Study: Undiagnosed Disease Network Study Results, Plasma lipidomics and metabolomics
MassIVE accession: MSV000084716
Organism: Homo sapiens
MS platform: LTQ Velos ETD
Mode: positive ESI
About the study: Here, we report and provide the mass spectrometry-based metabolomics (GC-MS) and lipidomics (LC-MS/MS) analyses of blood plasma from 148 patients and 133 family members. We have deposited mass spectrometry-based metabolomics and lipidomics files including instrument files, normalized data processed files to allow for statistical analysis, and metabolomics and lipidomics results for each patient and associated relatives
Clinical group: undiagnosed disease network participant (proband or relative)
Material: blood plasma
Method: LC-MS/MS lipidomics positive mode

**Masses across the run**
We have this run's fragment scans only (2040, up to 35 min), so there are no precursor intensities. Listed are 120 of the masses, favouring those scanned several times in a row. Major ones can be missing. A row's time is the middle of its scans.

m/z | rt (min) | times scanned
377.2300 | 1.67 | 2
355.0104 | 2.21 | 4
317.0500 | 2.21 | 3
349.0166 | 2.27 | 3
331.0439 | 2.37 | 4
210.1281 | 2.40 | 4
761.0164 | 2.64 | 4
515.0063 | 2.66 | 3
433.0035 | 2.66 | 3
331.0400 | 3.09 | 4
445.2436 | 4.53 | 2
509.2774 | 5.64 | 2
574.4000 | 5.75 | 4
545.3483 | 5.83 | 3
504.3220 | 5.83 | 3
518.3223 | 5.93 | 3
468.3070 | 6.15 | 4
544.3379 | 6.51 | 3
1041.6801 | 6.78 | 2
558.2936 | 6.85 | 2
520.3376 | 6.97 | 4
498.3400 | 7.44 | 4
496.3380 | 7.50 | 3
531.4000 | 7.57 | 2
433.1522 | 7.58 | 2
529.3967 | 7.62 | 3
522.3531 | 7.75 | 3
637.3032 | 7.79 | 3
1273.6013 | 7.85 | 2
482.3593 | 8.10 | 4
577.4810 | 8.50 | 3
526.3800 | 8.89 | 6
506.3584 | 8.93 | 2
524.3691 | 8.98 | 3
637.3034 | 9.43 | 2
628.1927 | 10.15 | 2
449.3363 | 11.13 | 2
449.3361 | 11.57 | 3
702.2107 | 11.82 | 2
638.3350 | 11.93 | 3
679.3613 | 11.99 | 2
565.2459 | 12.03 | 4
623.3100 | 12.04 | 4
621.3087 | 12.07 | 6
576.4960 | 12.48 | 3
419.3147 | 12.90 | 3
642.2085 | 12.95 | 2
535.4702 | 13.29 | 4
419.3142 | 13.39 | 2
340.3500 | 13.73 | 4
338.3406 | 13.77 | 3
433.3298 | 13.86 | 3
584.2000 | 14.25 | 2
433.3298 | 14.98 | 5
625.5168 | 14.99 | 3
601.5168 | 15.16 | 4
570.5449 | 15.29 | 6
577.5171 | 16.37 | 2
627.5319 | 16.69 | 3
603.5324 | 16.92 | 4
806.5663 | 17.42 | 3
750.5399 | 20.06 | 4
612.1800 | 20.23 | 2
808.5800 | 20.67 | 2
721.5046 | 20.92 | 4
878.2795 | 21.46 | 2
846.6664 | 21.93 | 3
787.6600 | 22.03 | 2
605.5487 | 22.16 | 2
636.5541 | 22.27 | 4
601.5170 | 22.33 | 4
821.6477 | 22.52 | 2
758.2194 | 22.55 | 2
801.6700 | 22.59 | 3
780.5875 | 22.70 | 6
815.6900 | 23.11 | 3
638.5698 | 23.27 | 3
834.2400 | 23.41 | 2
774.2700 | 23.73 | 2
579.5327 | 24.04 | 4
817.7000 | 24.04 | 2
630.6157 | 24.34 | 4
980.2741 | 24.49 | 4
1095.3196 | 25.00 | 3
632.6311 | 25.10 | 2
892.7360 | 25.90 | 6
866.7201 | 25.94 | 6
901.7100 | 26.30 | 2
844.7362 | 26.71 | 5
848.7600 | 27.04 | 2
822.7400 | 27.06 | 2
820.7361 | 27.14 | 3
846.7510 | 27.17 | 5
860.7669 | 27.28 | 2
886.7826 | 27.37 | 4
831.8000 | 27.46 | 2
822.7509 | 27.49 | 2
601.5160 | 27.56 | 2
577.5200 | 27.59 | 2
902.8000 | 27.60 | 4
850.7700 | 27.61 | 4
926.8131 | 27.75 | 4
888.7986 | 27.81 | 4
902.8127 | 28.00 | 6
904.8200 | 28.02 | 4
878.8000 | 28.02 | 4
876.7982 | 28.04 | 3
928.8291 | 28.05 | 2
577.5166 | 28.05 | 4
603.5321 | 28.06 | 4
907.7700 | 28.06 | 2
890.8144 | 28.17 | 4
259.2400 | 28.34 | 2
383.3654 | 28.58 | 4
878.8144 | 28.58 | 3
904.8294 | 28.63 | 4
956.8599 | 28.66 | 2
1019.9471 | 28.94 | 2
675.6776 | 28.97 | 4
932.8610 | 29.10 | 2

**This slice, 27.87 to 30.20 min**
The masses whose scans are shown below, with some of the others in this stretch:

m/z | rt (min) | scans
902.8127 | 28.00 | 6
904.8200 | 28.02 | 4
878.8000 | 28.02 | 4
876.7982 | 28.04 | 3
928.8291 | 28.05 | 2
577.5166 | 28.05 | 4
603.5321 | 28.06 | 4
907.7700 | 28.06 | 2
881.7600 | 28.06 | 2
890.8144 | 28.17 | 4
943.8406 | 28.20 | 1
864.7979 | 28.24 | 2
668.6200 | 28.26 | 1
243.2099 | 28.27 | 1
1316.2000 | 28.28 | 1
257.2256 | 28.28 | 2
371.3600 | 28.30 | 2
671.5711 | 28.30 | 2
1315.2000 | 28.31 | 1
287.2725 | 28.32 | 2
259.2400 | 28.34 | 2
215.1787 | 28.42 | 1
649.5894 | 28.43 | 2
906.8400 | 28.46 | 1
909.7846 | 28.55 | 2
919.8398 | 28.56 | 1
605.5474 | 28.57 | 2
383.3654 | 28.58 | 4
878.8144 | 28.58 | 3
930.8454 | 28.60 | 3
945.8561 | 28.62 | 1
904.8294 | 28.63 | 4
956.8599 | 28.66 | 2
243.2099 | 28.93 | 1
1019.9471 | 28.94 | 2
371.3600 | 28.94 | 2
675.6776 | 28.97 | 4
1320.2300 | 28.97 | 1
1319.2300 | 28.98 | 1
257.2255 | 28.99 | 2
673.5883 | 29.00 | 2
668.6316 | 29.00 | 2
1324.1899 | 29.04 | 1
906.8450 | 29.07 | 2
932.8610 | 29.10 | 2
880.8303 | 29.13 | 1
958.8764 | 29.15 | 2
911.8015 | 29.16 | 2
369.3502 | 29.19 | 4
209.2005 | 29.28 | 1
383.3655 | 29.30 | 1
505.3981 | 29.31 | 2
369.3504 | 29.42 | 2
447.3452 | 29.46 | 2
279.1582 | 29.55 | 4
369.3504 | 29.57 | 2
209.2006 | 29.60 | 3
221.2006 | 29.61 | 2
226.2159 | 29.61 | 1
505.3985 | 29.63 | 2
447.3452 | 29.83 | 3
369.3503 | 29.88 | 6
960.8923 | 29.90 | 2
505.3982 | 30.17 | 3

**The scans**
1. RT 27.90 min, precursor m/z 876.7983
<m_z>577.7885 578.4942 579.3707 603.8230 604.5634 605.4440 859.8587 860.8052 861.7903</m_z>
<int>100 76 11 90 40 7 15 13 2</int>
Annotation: Best ion formula, uncertain: C55H106NO6+. Much of the strong signal is not assigned to this ion.

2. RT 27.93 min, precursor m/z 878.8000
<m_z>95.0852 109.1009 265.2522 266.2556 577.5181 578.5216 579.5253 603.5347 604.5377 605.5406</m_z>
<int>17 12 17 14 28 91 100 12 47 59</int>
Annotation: Fragments with one fitting formula: 109.1009 C8H13+, 95.0852 C7H11+.

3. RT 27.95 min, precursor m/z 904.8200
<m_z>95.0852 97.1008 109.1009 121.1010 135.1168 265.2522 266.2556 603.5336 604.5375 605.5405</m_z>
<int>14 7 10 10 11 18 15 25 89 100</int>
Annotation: Ion formula C57H108NO6+; adduct and structure open. The selected precursor is its M+2 isotope peak.

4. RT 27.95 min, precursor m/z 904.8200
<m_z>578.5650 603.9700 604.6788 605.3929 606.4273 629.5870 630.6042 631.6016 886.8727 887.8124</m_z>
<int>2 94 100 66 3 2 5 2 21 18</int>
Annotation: Best ion formula, uncertain: C57H108NO6+. The selected precursor is its M+2 isotope peak.

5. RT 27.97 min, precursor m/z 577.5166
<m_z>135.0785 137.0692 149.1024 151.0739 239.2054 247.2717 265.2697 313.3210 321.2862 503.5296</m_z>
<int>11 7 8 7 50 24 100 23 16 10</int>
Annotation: Ion formula C37H69O4+; adduct and structure open. A better scan would help confirm this. Much of the strong signal is not assigned to this ion.

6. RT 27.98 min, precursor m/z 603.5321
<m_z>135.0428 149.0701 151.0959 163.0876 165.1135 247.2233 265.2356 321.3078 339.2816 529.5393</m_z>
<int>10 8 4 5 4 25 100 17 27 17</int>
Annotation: Ion formula C39H71O4+; adduct and structure open. A better scan would help confirm this. Much of the strong signal is not assigned to this ion.

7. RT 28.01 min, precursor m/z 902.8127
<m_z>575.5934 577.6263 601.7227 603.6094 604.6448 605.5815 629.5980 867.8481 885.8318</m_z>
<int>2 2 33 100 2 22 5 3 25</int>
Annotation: Best ion formula, uncertain: C57H108NO6+.
Peak assignments: 603.6094 = C41H79O2+

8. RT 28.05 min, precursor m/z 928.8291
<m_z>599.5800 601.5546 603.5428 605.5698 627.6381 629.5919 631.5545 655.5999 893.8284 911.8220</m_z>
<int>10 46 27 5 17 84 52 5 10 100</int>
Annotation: Best ion formula, uncertain: C59H110NO6+.

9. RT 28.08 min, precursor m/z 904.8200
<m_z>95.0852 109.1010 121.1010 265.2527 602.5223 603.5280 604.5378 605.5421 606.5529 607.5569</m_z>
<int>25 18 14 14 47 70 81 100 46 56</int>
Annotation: Ion formula C57H108NO6+; adduct and structure open. The selected precursor is its M+2 isotope peak.

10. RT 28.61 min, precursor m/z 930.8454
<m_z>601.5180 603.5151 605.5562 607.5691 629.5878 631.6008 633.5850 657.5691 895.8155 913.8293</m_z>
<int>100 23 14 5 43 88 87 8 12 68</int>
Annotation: Best ion formula, uncertain: C59H112NO6+.
Peak assignments: 631.6008 = C42H79O3+ | 629.5878 = C42H77O3+ | 601.5180 = C39H69O4+

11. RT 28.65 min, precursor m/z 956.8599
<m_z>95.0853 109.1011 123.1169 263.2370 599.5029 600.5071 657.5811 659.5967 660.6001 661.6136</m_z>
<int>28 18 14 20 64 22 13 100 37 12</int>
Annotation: triacylglycerol; TG 58:4; C61H110O6; [M+NH4]+.
Peak assignments: 661.6136 = C43H81O4+ | 659.5967 = C43H79O4+ | 657.5811 = C43H77O4+ | 599.5029 = C39H67O4+ | 263.2370 = C18H31O+ | 123.1169 = C9H15+ | 109.1011 = C8H13+ | 95.0853 = C7H11+

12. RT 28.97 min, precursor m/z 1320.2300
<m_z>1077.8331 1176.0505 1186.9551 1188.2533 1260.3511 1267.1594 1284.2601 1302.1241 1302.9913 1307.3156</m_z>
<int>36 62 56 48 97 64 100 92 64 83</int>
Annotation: Neutral losses: HCl to 1284.2601.

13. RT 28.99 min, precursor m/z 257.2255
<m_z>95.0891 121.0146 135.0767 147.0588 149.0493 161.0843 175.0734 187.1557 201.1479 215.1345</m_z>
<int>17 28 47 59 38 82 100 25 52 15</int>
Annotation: Ion formula C19H29+; adduct and structure open. A better scan would help confirm this. Much of the strong signal is not assigned to this ion.

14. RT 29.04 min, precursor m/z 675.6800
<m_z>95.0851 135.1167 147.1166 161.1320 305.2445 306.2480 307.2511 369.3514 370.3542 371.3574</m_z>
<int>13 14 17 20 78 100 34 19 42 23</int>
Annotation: Fragments with one fitting formula: 161.1320 C12H17+, 147.1166 C11H15+, 135.1167 C10H15+, 95.0851 C7H11+.

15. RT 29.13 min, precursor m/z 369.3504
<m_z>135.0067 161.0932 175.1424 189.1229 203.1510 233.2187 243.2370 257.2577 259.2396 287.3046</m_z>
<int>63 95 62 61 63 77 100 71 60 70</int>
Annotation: Ion formula C27H45+; adduct and structure open. A better scan would help confirm this. Much of the strong signal is not assigned to this ion.

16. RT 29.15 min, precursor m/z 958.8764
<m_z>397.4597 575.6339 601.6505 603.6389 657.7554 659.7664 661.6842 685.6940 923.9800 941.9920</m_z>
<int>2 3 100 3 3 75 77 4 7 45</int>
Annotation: Ion formula C61H116NO6+; adduct and structure open. Confidence 0.94.
Peak assignments: 661.6842 = C45H89O2+

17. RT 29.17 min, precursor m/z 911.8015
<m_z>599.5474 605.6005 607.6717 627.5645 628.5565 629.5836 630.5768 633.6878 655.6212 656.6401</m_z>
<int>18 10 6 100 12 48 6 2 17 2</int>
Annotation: Ion formula C57H108NaO6+; adduct and structure open. A better scan would help confirm this.

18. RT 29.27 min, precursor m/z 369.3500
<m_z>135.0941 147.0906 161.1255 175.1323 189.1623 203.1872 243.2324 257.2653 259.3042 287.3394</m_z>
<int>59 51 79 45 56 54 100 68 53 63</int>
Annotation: Best ion formula, uncertain: C27H45+. A better scan would help confirm this. Much of the strong signal is not assigned to this ion.

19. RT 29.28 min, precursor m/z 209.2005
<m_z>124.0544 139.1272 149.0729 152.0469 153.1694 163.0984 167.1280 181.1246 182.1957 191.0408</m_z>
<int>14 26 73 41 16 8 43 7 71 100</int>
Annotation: Ion formula C13H25N2+; adduct and structure open. A better scan would help confirm this. Much of the strong signal is not assigned to this ion.

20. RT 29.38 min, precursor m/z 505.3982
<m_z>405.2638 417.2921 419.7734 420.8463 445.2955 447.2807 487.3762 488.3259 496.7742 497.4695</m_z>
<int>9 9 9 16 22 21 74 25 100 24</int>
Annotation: Best ion formula, uncertain: C30H53N2O4+. A better scan would help confirm this. Much of the strong signal is not assigned to this ion.

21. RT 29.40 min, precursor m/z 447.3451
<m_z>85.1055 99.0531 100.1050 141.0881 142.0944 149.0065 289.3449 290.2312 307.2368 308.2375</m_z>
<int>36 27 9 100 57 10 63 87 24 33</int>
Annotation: Ion formula C28H47O4+; adduct and structure open. A better scan would help confirm this. Much of the strong signal is not assigned to this ion.

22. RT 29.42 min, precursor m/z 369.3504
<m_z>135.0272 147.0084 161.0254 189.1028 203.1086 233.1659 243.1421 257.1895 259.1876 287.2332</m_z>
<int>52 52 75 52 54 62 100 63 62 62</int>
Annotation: Ion formula C27H45+; adduct and structure open. A better scan would help confirm this. Much of the strong signal is not assigned to this ion.

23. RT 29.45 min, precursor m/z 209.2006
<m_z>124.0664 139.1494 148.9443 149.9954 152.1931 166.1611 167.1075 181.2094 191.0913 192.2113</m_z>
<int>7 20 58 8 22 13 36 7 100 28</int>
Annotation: Ion formula C13H25N2+; adduct and structure open. A better scan would help confirm this. Much of the strong signal is not assigned to this ion.

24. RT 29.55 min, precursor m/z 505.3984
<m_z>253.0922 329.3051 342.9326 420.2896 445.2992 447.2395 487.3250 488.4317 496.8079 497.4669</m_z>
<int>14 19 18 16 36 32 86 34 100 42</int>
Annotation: Best ion formula, uncertain: C30H53N2O4+. A better scan would help confirm this. Much of the strong signal is not assigned to this ion.

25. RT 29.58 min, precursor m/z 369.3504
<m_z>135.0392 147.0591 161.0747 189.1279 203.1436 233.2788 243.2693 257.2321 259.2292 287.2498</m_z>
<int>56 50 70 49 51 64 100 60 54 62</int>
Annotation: Best ion formula, uncertain: C27H45+. A better scan would help confirm this. Much of the strong signal is not assigned to this ion.

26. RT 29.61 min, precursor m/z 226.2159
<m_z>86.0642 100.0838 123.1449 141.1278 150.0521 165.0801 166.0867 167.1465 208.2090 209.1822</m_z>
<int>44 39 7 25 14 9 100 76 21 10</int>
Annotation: Best ion formula, uncertain: C14H28NO+. Much of the strong signal is not assigned to this ion.

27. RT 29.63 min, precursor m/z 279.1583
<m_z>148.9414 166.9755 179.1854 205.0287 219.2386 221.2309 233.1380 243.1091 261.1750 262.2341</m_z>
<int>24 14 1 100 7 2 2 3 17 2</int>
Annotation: Ion formula C16H23O4+; adduct and structure open. A better scan would help confirm this. Much of the strong signal is not assigned to this ion.

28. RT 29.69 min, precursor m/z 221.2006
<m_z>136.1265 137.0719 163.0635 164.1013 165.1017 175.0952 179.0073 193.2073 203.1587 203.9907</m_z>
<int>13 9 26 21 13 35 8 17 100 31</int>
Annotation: Neutral losses: CO to 193.2073.

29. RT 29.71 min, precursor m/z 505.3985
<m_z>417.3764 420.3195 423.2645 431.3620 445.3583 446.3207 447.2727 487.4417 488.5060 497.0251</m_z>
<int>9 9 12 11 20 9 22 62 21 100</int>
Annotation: Best ion formula, uncertain: C30H53N2O4+. A better scan would help confirm this. Much of the strong signal is not assigned to this ion.

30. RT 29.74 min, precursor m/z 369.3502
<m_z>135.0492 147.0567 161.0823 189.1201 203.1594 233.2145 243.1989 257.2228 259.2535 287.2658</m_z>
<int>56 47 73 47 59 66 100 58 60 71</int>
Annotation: Best ion formula, uncertain: C27H45+. A better scan would help confirm this. Much of the strong signal is not assigned to this ion.

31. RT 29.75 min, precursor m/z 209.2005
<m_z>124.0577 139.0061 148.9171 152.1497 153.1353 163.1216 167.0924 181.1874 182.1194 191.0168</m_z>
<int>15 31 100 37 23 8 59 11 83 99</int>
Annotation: Ion formula C13H25N2+; adduct and structure open. A better scan would help confirm this. Much of the strong signal is not assigned to this ion.

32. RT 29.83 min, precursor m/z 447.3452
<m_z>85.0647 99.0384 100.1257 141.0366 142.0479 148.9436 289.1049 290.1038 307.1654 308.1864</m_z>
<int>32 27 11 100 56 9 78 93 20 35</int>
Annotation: Best ion formula, uncertain: C28H47O4+. Much of the strong signal is not assigned to this ion.

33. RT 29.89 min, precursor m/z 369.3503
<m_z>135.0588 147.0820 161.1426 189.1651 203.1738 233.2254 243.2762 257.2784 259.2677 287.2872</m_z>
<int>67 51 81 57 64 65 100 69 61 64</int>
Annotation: Best ion formula, uncertain: C27H45+. A better scan would help confirm this. Much of the strong signal is not assigned to this ion.

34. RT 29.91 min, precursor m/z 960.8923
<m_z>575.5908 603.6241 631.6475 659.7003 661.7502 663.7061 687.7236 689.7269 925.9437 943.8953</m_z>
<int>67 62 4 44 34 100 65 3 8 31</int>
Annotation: Ion formula C61H118NO6+; adduct and structure open. A better scan would help confirm this.

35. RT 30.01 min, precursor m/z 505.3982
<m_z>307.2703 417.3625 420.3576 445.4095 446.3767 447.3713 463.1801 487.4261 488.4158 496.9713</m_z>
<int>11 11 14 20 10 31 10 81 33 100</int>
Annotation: Best ion formula, uncertain: C30H53N2O4+. A better scan would help confirm this. Much of the strong signal is not assigned to this ion.

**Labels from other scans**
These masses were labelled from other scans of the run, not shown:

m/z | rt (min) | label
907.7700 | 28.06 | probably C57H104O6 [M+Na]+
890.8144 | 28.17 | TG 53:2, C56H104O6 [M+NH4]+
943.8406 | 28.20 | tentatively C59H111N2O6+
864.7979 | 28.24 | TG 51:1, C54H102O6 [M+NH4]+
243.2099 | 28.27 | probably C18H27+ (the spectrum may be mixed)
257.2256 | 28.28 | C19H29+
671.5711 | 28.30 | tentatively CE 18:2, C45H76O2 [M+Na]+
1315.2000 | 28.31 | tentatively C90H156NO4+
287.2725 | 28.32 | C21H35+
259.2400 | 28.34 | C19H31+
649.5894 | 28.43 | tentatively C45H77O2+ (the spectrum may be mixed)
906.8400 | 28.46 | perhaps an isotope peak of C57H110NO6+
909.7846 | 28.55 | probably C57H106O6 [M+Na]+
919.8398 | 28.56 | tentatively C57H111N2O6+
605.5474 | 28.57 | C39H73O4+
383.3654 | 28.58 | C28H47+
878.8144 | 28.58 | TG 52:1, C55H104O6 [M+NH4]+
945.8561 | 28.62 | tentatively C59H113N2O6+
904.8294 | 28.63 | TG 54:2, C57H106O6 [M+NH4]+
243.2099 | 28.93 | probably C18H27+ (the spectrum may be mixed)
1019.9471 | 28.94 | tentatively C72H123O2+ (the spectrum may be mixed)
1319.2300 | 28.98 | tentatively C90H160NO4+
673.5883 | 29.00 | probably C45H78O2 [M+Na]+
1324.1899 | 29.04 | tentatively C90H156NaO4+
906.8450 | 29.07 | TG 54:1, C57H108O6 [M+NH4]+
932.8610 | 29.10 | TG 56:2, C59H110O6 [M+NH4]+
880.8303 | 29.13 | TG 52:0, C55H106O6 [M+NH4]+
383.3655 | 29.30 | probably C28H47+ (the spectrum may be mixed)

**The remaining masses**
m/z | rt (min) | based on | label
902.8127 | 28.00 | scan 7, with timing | probably [M+NH4]+ of the molecule that gives 907.7700 (C57H104O6)
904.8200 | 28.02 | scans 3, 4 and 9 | perhaps an isotope peak of C57H108NO6+
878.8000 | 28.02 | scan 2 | unlabelled
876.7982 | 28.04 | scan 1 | tentatively C55H106NO6+ (the spectrum may be mixed)
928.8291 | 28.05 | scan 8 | tentatively C59H110NO6+
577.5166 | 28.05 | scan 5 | probably C37H69O4+ (the spectrum may be mixed)
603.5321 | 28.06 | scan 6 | probably C39H71O4+ (the spectrum may be mixed)
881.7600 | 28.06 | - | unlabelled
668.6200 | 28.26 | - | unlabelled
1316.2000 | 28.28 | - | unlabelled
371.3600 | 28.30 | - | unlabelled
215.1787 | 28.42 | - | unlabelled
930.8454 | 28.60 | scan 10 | tentatively C59H112NO6+
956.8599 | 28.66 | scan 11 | TG 58:4, C61H110O6 [M+NH4]+
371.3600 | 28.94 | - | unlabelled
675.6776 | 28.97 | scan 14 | unlabelled
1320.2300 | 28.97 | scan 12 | unlabelled
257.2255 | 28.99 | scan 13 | probably C19H29+ (the spectrum may be mixed)
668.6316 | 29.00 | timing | probably [M+NH4]+ of the molecule that gives 673.5883 (C45H78O2)
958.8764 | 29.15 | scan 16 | C61H116NO6+
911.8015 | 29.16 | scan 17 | probably C57H108NaO6+
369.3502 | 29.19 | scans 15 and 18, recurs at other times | probably C27H45+ (the spectrum may be mixed) (perhaps background, or a peak's tail)
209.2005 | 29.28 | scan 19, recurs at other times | probably C13H25N2+ (the spectrum may be mixed) (perhaps background, or a peak's tail)
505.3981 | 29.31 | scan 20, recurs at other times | tentatively C30H53N2O4+ (the spectrum may be mixed) (perhaps background, or a peak's tail)
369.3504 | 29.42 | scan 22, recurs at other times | probably C27H45+ (the spectrum may be mixed) (perhaps background, or a peak's tail)
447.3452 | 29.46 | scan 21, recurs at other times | probably C28H47O4+ (the spectrum may be mixed) (perhaps background, or a peak's tail)
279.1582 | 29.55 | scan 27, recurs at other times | probably C16H23O4+ (the spectrum may be mixed) (perhaps background, or a peak's tail)
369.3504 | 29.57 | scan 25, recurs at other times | tentatively C27H45+ (the spectrum may be mixed) (perhaps background, or a peak's tail)
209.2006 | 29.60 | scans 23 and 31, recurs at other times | probably C13H25N2+ (the spectrum may be mixed) (perhaps background, or a peak's tail)
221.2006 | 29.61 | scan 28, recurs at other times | unlabelled (perhaps background, or a peak's tail)
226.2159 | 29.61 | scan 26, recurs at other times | tentatively C14H28NO+ (the spectrum may be mixed) (perhaps background, or a peak's tail)
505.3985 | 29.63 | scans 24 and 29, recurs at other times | tentatively C30H53N2O4+ (the spectrum may be mixed) (perhaps background, or a peak's tail)
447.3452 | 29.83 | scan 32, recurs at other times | tentatively C28H47O4+ (the spectrum may be mixed) (perhaps background, or a peak's tail)
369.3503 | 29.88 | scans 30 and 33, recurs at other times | tentatively C27H45+ (the spectrum may be mixed) (perhaps background, or a peak's tail)
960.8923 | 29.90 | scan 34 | probably C61H118NO6+
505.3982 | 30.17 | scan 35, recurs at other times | tentatively C30H53N2O4+ (the spectrum may be mixed) (perhaps background, or a peak's tail)

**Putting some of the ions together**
- At 28.06 min, 2 masses probably come from one molecule, C57H104O6: 907.7700 [M+Na]+ and 902.8127 [M+NH4]+.
- At 29.00 min, 2 masses probably come from one molecule, C45H78O2: 673.5883 [M+Na]+ and 668.6316 [M+NH4]+.